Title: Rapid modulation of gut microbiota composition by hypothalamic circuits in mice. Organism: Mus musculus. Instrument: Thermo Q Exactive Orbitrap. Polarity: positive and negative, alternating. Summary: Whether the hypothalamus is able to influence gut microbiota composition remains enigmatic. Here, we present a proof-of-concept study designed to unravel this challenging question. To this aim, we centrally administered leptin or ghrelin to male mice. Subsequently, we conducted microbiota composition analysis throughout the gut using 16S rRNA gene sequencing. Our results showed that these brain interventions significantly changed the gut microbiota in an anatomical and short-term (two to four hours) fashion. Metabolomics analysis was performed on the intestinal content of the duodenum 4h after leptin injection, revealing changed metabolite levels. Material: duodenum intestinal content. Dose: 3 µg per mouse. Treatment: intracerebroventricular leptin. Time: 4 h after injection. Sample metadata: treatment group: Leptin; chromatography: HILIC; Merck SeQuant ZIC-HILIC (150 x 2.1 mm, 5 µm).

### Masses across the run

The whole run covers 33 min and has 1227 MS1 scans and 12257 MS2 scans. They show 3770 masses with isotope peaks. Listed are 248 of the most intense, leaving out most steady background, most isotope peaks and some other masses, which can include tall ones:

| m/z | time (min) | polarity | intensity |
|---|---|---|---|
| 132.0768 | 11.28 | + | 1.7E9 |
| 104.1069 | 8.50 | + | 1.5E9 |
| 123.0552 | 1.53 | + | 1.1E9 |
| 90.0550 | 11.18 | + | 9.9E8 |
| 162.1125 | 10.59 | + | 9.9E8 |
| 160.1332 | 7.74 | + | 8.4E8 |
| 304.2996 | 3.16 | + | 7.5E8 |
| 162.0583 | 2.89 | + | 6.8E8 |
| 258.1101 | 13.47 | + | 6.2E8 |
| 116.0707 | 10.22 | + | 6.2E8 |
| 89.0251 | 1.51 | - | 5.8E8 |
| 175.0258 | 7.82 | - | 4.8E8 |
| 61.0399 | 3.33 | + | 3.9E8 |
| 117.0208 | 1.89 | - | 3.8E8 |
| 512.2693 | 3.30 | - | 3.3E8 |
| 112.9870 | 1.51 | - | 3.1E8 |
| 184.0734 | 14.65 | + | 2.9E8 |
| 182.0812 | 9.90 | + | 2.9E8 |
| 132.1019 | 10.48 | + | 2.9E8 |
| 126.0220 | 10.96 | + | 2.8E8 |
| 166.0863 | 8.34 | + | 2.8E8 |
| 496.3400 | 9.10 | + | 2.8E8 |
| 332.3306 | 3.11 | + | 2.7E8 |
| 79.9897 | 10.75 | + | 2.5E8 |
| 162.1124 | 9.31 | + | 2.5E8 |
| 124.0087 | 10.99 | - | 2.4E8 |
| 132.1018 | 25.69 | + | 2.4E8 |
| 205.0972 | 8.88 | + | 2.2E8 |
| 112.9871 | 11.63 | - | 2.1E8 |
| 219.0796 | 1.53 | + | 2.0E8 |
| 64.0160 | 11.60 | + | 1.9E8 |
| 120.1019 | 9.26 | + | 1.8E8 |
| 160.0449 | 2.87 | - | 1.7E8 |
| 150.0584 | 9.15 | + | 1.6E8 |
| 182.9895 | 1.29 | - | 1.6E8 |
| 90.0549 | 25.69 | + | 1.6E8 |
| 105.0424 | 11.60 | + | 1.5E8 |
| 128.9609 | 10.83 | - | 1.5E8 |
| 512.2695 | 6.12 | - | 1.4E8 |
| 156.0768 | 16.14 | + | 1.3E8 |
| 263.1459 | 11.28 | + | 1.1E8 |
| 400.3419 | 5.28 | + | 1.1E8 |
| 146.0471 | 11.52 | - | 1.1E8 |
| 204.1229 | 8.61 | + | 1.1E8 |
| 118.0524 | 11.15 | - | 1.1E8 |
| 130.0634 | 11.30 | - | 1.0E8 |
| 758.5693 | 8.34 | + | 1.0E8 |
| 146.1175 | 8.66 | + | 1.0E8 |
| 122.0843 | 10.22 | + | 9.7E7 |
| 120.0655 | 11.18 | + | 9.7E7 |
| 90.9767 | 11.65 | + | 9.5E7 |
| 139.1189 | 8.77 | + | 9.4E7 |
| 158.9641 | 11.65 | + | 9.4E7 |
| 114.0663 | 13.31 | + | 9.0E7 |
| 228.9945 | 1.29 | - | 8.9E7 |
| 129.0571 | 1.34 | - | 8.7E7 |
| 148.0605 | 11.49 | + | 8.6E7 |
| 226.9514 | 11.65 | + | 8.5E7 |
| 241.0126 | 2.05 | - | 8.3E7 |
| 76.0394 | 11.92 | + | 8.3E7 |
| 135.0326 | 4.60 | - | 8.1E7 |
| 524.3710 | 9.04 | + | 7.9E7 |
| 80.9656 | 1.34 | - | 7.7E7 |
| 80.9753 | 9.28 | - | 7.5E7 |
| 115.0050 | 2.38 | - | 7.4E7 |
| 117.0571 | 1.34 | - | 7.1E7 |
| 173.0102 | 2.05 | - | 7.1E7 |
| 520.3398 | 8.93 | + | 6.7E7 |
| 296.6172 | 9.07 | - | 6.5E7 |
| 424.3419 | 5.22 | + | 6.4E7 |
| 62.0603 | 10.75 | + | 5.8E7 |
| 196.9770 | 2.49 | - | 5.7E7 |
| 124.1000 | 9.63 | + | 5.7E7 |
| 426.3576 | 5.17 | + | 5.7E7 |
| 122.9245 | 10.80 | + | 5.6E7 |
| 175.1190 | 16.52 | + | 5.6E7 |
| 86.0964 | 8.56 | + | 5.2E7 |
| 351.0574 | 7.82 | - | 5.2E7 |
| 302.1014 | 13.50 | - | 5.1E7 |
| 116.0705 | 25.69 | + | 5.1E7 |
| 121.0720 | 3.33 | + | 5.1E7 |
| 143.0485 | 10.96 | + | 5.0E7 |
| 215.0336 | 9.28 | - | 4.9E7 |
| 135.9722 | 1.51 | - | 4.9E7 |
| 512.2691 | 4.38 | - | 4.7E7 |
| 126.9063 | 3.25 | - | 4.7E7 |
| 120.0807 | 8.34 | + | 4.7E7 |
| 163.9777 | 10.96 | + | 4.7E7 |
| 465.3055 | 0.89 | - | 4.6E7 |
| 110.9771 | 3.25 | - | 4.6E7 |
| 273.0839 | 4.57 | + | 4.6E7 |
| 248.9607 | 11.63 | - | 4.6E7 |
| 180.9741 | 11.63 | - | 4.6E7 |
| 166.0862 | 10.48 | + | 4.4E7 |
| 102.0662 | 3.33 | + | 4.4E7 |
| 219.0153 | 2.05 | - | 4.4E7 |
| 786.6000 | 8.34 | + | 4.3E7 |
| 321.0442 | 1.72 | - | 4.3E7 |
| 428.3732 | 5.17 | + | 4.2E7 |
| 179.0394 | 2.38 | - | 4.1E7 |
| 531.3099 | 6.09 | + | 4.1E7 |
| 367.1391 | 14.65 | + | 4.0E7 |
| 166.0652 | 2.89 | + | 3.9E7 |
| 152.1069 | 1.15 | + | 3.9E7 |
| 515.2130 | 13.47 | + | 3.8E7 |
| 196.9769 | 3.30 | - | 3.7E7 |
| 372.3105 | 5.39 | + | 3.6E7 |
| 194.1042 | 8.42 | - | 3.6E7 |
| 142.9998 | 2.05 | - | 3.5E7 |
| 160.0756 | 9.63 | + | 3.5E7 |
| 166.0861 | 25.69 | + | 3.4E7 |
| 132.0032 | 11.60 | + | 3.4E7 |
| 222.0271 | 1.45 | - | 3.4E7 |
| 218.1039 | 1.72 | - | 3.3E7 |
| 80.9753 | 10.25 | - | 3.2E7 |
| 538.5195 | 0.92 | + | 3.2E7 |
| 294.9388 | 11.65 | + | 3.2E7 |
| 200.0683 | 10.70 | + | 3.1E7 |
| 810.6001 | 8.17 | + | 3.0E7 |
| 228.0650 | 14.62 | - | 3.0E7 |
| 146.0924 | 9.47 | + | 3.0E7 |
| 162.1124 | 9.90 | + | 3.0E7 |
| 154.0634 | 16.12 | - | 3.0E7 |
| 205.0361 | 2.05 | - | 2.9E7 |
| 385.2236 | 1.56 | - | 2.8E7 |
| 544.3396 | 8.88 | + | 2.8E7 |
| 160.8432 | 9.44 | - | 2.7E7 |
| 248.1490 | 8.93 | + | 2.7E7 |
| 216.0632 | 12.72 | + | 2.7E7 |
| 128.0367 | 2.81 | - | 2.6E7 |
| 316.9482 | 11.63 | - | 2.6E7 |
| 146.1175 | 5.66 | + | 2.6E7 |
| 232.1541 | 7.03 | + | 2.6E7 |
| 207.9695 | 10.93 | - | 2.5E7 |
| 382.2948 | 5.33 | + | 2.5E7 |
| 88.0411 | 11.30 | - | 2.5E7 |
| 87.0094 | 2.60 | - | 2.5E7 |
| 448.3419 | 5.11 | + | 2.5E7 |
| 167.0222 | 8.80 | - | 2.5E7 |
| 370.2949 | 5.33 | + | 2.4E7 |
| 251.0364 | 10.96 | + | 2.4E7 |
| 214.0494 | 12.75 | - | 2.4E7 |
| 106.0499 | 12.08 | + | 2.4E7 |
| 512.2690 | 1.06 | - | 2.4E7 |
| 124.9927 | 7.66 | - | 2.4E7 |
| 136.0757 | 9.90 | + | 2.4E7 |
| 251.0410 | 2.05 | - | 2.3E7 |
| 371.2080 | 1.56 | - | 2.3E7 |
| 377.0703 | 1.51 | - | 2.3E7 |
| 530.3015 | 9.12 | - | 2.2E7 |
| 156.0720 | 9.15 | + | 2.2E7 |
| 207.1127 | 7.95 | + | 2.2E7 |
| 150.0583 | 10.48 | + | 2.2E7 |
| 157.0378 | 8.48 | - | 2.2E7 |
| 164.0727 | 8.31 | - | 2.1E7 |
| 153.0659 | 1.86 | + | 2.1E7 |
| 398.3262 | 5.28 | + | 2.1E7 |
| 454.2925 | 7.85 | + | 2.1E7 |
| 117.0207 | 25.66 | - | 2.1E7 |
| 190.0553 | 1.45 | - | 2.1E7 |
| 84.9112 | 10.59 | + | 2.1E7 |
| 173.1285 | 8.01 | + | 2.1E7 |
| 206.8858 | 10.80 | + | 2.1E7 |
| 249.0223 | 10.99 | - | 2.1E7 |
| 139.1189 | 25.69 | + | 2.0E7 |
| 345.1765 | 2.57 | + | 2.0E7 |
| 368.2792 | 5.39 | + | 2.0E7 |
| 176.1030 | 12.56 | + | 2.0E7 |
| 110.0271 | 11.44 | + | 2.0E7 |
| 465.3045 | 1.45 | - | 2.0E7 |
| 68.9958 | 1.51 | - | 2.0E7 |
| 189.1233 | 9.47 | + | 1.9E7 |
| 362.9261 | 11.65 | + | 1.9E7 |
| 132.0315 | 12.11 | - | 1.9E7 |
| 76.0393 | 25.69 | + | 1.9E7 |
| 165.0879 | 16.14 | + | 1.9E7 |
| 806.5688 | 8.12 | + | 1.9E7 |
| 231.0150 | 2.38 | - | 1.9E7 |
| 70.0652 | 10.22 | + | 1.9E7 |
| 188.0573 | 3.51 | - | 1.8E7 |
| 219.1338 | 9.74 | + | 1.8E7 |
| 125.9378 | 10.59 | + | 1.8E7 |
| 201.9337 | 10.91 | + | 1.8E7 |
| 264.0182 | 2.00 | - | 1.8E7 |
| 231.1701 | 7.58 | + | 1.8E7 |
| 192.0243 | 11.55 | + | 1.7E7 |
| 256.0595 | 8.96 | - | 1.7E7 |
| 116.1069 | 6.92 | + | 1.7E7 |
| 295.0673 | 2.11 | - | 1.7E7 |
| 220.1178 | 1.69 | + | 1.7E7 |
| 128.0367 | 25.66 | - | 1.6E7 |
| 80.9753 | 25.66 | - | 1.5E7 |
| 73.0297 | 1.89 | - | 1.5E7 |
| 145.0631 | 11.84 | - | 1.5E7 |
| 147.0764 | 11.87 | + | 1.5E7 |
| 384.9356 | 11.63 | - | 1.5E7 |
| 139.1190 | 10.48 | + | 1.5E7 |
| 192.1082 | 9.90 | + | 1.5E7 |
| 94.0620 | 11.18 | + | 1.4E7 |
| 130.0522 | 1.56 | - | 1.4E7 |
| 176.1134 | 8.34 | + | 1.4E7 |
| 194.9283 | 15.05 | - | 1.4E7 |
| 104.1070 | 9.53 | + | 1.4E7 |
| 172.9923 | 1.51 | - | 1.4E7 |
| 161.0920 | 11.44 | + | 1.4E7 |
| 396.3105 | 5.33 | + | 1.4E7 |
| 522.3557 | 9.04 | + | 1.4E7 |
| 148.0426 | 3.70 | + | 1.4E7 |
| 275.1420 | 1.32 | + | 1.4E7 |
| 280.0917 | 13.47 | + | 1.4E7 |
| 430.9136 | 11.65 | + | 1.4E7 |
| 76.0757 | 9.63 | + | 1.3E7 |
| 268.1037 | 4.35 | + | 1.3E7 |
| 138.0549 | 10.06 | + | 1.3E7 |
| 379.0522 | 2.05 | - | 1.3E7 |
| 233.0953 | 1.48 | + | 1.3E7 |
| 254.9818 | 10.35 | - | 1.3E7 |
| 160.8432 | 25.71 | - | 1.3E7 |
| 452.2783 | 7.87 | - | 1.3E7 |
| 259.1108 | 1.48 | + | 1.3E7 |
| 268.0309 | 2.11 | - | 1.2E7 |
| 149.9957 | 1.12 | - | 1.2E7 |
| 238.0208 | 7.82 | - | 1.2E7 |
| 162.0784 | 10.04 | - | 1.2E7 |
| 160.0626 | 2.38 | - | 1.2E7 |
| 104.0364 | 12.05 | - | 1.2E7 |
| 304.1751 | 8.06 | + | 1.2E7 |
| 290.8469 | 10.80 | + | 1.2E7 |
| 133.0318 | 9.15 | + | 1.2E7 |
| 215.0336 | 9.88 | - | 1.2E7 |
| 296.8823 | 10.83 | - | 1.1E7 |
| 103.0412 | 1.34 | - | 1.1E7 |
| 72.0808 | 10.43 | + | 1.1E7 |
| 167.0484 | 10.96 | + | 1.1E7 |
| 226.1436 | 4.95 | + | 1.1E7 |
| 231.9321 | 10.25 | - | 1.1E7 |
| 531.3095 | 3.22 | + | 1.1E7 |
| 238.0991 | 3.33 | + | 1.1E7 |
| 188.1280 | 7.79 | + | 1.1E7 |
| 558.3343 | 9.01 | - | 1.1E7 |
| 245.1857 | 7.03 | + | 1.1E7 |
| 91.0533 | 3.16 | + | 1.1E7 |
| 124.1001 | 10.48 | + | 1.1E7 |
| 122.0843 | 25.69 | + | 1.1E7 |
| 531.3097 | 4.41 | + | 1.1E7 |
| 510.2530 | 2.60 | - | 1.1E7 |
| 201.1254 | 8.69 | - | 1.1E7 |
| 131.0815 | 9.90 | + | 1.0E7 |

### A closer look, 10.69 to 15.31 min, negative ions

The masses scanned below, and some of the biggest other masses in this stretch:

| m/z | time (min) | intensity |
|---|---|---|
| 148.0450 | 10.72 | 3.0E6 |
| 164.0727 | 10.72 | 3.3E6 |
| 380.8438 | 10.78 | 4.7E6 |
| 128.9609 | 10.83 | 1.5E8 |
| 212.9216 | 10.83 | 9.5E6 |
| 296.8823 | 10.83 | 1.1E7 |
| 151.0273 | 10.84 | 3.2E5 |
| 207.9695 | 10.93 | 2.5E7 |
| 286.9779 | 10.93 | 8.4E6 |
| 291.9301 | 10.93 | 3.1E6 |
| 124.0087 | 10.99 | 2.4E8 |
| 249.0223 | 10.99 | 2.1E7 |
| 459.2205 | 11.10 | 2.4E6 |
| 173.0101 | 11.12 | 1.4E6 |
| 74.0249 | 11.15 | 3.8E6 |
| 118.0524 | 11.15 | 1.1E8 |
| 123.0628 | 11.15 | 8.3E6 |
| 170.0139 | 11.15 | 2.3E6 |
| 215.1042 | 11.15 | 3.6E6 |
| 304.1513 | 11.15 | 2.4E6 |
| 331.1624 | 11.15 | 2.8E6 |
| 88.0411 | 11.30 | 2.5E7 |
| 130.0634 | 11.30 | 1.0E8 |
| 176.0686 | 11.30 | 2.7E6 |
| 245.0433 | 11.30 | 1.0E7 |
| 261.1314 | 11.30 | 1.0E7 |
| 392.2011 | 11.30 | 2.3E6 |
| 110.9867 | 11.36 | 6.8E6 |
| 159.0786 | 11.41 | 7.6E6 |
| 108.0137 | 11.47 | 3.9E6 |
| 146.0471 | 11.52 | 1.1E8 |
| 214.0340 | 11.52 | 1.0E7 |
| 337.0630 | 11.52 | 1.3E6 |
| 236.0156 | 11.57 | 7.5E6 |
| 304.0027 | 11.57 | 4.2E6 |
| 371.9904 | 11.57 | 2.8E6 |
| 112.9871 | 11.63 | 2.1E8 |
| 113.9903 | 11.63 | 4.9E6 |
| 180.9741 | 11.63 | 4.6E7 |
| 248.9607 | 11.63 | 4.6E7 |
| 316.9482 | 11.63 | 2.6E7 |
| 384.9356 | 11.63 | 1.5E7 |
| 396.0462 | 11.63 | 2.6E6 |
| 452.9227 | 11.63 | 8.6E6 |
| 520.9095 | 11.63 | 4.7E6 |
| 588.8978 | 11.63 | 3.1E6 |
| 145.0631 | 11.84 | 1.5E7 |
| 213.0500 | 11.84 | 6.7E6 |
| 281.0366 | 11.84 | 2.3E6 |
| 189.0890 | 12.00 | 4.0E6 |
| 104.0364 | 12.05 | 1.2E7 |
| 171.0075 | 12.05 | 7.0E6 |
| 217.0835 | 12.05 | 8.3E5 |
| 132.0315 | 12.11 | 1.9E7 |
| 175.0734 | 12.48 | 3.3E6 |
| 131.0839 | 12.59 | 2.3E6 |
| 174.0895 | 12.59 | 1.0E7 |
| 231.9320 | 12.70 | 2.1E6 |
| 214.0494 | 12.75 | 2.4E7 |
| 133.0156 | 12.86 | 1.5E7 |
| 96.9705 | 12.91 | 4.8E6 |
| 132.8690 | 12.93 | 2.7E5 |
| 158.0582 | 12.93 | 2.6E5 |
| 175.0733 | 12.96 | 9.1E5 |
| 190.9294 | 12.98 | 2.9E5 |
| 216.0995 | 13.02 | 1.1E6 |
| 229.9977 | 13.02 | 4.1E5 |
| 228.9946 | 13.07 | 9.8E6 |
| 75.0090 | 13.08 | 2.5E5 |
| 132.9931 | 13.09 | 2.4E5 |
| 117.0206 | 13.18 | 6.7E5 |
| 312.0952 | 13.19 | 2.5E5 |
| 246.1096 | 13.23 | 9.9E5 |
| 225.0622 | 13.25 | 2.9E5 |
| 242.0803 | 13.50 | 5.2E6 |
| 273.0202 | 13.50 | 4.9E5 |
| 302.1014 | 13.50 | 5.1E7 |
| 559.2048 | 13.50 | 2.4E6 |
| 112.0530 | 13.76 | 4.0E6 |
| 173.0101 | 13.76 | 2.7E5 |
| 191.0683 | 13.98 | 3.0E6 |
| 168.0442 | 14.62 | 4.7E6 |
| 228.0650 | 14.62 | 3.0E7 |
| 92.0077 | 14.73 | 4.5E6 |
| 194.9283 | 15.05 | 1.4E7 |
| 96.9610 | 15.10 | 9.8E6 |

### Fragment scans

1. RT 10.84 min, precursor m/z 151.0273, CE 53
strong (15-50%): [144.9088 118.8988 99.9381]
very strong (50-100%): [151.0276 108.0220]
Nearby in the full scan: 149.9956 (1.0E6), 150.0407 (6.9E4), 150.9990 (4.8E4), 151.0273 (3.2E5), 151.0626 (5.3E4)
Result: Reads as inorganic or metal-containing ion. Estimated probability 0.65.

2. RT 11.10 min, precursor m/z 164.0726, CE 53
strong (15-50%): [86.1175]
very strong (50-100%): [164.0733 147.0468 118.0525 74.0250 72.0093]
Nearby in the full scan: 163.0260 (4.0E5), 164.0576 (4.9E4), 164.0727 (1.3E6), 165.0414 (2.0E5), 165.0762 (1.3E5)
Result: Losses from the precursor: NH3 to 147.0468. Fragments with one fitting formula: 72.0093 C2H2NO2-. Formula: undetermined. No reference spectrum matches.

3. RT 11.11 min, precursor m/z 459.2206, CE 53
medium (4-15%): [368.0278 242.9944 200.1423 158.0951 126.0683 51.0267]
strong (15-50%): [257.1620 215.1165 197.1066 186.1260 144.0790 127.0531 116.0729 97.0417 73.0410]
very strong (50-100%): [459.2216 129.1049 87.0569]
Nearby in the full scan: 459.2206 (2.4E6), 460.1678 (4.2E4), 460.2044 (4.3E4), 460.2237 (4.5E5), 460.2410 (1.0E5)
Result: Best ion formula, uncertain: C18H31N6O8-. Estimated probability 0.66.
Peaks: 459.2216: C18H31N6O8- (precursor) | 257.1620: C11H21N4O3- | 197.1066: C10H15NO3-• | 126.0683: C5H8N3O- | 97.0417: C4H5N2O- | 87.0569: C3H7N2O- | 73.0410: C2H5N2O-

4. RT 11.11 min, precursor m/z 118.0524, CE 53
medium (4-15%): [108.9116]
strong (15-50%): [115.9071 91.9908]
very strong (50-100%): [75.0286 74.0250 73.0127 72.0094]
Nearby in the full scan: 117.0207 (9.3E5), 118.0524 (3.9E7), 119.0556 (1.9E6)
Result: Fragments with one fitting formula: 74.0250 C2H4NO2-, 72.0094 C2H2NO2-. Formula: undetermined. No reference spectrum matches.

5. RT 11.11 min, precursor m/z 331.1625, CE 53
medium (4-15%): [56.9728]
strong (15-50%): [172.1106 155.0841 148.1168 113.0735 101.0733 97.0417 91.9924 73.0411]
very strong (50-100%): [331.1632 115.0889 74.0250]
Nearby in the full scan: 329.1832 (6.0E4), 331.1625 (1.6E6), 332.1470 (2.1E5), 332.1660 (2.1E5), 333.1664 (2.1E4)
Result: C13H23N4O6-; most likely C13H24N4O6 as [M-H]-. No structure assigned.

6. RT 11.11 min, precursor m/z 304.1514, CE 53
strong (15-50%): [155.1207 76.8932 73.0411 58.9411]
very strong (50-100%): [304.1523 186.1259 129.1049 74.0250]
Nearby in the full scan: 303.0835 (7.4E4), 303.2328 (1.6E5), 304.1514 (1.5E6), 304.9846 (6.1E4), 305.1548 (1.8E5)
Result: C12H22N3O6-; most likely C12H23N3O6 as [M-H]-. No structure assigned. Estimated probability 0.96.
Peaks: 304.1523: C12H22N3O6- (precursor) | 186.1259: C8H16N3O2- | 74.0250: C2H4NO2- | 73.0411: C2H5N2O-
Chance of each structure for C12H23N3O6 [M-H]-: Ser-Val-Thr, CC(C)C(NC(=O)C(N)CO)C(=O)NC(C(=O)O)C(C)O: 25% | Thr-Val-Ser, CC(C)C(NC(=O)C(N)C(C)O)C(=O)NC(CO)C(=O)O: 5% | none of these: 70%

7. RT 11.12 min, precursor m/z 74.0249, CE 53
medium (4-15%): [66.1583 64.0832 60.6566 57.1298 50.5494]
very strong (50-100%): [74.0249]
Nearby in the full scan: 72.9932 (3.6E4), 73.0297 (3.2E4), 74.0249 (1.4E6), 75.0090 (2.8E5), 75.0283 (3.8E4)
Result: Elutes with scan 5, which has this ion among its fragments, so it may be a piece formed before the scan. Going by this scan only: The ion is C2H4NO2-. Possibly formed in the source.

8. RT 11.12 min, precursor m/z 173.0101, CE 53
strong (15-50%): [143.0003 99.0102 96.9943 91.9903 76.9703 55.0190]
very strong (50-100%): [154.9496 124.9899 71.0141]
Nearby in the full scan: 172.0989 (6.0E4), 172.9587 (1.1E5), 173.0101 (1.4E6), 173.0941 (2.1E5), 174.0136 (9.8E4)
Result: C6H5O6-; most likely C6H6O6 as [M-H]-. No structure assigned.

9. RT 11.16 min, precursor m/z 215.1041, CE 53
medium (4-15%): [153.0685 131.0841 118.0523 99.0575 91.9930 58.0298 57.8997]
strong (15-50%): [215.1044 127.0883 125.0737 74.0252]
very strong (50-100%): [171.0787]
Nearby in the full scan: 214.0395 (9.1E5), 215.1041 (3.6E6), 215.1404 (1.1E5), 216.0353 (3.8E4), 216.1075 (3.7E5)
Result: Fragments with one fitting formula: 74.0252 C2H4NO2-, 58.0298 C2H4NO-. Formula: undetermined. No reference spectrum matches.

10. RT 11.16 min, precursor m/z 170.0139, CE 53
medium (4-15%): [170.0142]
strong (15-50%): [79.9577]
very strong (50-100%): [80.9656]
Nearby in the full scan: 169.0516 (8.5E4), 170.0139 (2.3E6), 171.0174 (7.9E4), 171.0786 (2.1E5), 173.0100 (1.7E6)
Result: Reads as inorganic or metal-containing ion. Estimated probability 0.65.

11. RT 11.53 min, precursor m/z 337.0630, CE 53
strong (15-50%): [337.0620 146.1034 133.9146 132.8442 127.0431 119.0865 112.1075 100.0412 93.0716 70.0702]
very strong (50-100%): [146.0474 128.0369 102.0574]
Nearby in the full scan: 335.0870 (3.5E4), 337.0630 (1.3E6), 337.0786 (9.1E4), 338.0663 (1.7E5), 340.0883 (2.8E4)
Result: Fragments with one fitting formula: 146.0474 C6H4N5-, 119.0865 C9H11-. Formula: undetermined. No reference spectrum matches.

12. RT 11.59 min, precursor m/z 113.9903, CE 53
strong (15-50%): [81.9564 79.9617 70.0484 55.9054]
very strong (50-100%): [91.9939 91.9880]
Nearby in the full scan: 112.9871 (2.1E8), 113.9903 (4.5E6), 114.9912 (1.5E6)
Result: Reads as inorganic or metal-containing ion. Estimated probability 0.65.

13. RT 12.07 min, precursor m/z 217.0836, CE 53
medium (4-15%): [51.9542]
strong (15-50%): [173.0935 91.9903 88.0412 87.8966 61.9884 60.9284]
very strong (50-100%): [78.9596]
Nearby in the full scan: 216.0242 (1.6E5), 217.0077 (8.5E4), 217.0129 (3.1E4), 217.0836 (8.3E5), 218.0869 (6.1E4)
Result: Losses from the precursor: CO2 to 173.0935, C5H7NO3 to 88.0412. Fragments with one fitting formula: 173.0935 C7H13N2O3-. Formula: undetermined. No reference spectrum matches.

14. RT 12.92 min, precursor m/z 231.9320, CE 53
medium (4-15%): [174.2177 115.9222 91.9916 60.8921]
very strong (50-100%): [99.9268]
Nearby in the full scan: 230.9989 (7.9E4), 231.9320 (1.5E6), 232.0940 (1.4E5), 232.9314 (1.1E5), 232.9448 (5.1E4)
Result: Reads as inorganic or metal-containing ion. Estimated probability 0.65.

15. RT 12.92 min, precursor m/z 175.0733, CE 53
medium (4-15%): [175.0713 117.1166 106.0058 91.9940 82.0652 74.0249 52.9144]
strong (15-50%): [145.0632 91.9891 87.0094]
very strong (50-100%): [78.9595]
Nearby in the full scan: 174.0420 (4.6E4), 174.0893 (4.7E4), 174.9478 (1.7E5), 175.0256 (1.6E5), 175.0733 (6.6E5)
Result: Losses from the precursor: CH2O to 145.0632. Fragments with one fitting formula: 74.0249 C2H4NO2-. Formula: undetermined. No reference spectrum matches.

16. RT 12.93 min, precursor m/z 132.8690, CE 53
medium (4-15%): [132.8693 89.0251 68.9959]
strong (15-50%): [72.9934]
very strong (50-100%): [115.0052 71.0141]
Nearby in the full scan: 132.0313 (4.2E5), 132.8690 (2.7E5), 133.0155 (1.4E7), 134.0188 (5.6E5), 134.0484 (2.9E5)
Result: Formula: undetermined. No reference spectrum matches. The spectrum may be mixed.

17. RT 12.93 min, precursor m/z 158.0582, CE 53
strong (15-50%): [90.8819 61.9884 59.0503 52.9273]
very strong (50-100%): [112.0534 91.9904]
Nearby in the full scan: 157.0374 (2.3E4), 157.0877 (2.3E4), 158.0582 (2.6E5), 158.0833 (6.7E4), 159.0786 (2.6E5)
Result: Best ion formula, uncertain: C3H13NO4P-. Estimated probability 0.70.
Peaks: 59.0503: C3H7O-

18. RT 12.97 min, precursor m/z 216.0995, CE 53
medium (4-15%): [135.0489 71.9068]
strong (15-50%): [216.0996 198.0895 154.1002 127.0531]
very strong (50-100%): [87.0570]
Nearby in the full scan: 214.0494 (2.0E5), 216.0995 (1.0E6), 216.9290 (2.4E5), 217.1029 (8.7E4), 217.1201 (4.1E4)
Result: [M-H]- of C8H15N3O4; a weak lead is Alanyl-l-glutamine, CC(N)C(=O)NC(CCC(N)=O)C(=O)O or something close to it. Estimated probability 0.52. Likely class: Carboxylic acids and derivatives. A better scan would help confirm this.
Peaks: 216.0996: C8H14N3O4- (precursor) | 198.0895: C8H12N3O3- (loss of H2O) | 87.0570: C3H7N2O-

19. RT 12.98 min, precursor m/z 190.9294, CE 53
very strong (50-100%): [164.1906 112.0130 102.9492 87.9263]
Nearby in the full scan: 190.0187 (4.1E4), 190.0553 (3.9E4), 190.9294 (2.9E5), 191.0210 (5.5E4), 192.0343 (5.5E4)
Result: Reads as inorganic or metal-containing ion. A better scan would help confirm this. Estimated probability 0.78.

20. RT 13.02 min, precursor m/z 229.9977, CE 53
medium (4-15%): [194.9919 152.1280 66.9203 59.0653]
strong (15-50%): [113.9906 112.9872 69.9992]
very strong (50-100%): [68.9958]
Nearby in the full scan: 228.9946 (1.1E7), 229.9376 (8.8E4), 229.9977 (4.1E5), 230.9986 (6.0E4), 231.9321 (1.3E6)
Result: Best ion formula, uncertain: C4H3F6O4-. The selected precursor is its M+1 isotope peak. Estimated probability 0.78.

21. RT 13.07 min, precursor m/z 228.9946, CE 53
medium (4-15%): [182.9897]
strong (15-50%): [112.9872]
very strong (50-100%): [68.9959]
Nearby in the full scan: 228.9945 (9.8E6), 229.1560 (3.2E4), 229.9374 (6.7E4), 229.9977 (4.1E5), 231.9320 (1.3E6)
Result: Best ion formula, uncertain: C4H3F6O4-. Estimated probability 0.84.
Peaks: 182.9897: C3HF6O2- (loss of CH2O2) | 68.9959: CF3-

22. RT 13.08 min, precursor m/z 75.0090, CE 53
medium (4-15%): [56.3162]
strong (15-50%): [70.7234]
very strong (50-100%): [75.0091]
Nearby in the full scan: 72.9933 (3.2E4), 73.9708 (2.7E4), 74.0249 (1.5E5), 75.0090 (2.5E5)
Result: The ion is C2H3O3-. A better scan would help confirm this.

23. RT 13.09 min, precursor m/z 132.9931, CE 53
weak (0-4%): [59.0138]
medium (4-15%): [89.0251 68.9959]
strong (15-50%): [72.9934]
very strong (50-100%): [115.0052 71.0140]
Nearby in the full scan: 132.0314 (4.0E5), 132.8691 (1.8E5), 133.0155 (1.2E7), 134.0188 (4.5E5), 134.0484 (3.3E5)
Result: Fragments with one fitting formula: 71.0140 C3H3O2-. Formula: undetermined. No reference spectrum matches. The spectrum may be mixed.

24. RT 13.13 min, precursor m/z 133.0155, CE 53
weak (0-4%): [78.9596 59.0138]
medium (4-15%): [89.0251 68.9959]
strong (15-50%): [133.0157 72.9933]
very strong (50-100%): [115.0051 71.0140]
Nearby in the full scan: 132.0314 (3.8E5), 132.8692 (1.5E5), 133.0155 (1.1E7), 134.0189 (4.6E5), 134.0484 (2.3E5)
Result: Best ion formula, uncertain: C5HN4O-. A better scan would help confirm this.

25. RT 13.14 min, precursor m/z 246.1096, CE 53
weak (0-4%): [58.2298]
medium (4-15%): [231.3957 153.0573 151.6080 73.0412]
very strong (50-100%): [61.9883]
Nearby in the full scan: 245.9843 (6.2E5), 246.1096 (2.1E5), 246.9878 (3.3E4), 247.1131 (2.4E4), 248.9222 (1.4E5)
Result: The ion is C9H16N3O5-. Estimated probability 0.97. The spectrum may be mixed.
Peaks: 73.0412: C2H5N2O-

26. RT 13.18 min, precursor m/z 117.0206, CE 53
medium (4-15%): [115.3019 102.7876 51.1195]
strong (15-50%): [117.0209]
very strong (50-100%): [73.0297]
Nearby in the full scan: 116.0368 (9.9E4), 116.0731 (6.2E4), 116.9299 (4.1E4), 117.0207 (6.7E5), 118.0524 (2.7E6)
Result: Best ion formula, uncertain: C5HN4-. Another ion of the same compound would help confirm this.

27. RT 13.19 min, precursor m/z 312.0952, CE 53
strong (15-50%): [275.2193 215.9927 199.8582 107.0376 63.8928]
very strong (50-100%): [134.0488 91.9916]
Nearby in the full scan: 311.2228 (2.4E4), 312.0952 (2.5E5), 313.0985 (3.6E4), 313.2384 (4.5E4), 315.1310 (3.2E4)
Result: Best ion formula, uncertain: C11H14N5O6-. A better scan would help confirm this.

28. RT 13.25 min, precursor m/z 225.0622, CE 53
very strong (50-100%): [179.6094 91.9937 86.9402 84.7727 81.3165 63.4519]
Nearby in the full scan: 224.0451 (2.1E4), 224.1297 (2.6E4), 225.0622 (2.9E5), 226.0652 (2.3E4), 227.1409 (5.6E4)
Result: Best ion formula, uncertain: C7H13O8-. Another ion of the same compound would help confirm this. Much of the strong signal is not assigned to this ion.

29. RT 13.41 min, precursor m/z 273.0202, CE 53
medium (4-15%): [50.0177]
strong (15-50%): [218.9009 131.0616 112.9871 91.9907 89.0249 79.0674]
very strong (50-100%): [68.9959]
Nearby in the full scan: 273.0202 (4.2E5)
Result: Fragments with one fitting formula: 131.0616 C8H7N2-, 89.0249 C3H5O3-. Formula: undetermined. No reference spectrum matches.

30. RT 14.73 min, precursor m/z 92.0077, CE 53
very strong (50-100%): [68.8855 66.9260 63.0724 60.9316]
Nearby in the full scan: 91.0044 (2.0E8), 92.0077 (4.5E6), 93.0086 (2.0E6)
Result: Reads as inorganic or metal-containing ion. Estimated probability 0.65.

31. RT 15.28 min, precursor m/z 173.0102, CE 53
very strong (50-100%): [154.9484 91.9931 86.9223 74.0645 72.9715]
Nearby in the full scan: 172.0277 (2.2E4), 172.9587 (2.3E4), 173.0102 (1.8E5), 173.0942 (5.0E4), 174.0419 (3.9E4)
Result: Reads as inorganic or metal-containing ion. Estimated probability 0.65.

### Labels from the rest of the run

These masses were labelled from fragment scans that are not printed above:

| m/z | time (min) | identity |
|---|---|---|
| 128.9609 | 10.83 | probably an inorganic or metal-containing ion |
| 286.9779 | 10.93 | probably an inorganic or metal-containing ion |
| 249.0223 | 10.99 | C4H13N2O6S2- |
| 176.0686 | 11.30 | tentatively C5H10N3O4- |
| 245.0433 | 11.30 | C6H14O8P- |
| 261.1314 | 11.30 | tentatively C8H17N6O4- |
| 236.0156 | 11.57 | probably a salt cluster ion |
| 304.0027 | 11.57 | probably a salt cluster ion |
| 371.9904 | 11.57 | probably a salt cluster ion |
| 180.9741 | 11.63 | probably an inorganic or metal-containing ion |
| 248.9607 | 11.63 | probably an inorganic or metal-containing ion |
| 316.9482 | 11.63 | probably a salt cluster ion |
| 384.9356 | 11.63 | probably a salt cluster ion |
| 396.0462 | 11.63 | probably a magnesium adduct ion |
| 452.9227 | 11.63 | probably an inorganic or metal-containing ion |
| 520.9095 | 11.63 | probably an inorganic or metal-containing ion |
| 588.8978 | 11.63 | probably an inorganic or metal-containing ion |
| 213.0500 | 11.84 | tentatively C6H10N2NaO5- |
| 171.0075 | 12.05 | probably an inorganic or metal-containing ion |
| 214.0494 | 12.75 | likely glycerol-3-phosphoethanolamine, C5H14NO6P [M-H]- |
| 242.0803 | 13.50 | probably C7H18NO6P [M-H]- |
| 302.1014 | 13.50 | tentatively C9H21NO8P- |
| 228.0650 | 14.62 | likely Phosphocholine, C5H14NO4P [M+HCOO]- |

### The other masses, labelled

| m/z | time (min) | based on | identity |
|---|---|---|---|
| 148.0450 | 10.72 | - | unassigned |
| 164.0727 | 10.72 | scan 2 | unassigned |
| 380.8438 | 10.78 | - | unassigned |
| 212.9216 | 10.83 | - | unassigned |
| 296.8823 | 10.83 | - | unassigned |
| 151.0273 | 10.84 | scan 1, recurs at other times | probably an inorganic or metal-containing ion (perhaps background, or a peak's tail) |
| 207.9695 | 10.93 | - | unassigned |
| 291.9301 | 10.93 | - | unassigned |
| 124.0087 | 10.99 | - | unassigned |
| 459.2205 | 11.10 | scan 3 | tentatively C18H31N6O8- |
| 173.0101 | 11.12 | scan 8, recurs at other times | probably C6H6O6 [M-H]- (perhaps background, or a peak's tail) |
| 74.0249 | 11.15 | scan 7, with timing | C2H4NO2-, probably an in-source fragment of the molecule that gives 331.1624 (C13H24N4O6) |
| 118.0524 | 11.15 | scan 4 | unassigned |
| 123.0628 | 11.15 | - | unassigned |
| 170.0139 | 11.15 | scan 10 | probably an inorganic or metal-containing ion |
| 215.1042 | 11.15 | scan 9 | unassigned |
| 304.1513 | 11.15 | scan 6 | probably C12H23N3O6 [M-H]- |
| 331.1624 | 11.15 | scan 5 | probably C13H24N4O6 [M-H]- |
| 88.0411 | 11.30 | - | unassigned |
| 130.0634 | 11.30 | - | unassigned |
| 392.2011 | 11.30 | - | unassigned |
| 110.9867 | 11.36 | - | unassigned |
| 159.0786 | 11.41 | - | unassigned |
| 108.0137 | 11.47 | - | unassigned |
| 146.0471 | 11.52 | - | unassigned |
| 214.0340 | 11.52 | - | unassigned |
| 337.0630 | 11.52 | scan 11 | unassigned |
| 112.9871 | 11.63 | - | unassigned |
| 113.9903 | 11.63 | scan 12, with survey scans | probably an isotope peak of 112.9871 |
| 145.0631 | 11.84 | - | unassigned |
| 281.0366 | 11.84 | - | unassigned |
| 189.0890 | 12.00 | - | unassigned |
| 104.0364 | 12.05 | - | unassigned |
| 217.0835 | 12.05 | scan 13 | unassigned |
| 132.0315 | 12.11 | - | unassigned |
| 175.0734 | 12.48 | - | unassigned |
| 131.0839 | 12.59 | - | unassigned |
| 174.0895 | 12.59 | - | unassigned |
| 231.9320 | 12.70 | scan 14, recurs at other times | probably an inorganic or metal-containing ion (perhaps background, or a peak's tail) |
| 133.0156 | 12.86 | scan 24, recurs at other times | tentatively C5HN4O- (perhaps background, or a peak's tail) |
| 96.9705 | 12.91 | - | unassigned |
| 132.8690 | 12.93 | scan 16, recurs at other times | unassigned (perhaps background, or a peak's tail) |
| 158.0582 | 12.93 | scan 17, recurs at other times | tentatively C3H13NO4P- (perhaps background, or a peak's tail) |
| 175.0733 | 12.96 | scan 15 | unassigned |
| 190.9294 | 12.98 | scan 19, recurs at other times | probably an inorganic or metal-containing ion (perhaps background, or a peak's tail) |
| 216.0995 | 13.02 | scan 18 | tentatively Alanyl-l-glutamine or an isomer, C8H15N3O4 [M-H]- |
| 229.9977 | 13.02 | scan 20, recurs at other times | perhaps an isotope peak of C4H3F6O4- (perhaps background, or a peak's tail) |
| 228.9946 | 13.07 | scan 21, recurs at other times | tentatively C4H3F6O4- (perhaps background, or a peak's tail) |
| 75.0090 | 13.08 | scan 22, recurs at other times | probably C2H3O3- (perhaps background, or a peak's tail) |
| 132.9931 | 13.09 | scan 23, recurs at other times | unassigned (perhaps background, or a peak's tail) |
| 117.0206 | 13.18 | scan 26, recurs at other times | tentatively C5HN4- (perhaps background, or a peak's tail) |
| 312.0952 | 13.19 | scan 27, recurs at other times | tentatively C11H14N5O6- (perhaps background, or a peak's tail) |
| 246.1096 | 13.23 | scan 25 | C9H16N3O5- (the spectrum may be mixed) |
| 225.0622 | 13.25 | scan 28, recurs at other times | tentatively C7H13O8- (the spectrum may be mixed) (perhaps background, or a peak's tail) |
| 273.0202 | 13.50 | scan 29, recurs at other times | unassigned (perhaps background, or a peak's tail) |
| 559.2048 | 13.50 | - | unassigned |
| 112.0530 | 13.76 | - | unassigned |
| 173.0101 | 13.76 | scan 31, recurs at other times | probably an inorganic or metal-containing ion (perhaps background, or a peak's tail) |
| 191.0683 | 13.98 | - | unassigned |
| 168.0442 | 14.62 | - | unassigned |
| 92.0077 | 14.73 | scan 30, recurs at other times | probably an inorganic or metal-containing ion (perhaps background, or a peak's tail) |
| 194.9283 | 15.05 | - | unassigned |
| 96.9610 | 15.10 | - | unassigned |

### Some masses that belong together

- At 11.15 min, 2 masses probably come from one molecule, C13H24N4O6: 331.1624 [M-H]- and 74.0249 fragment.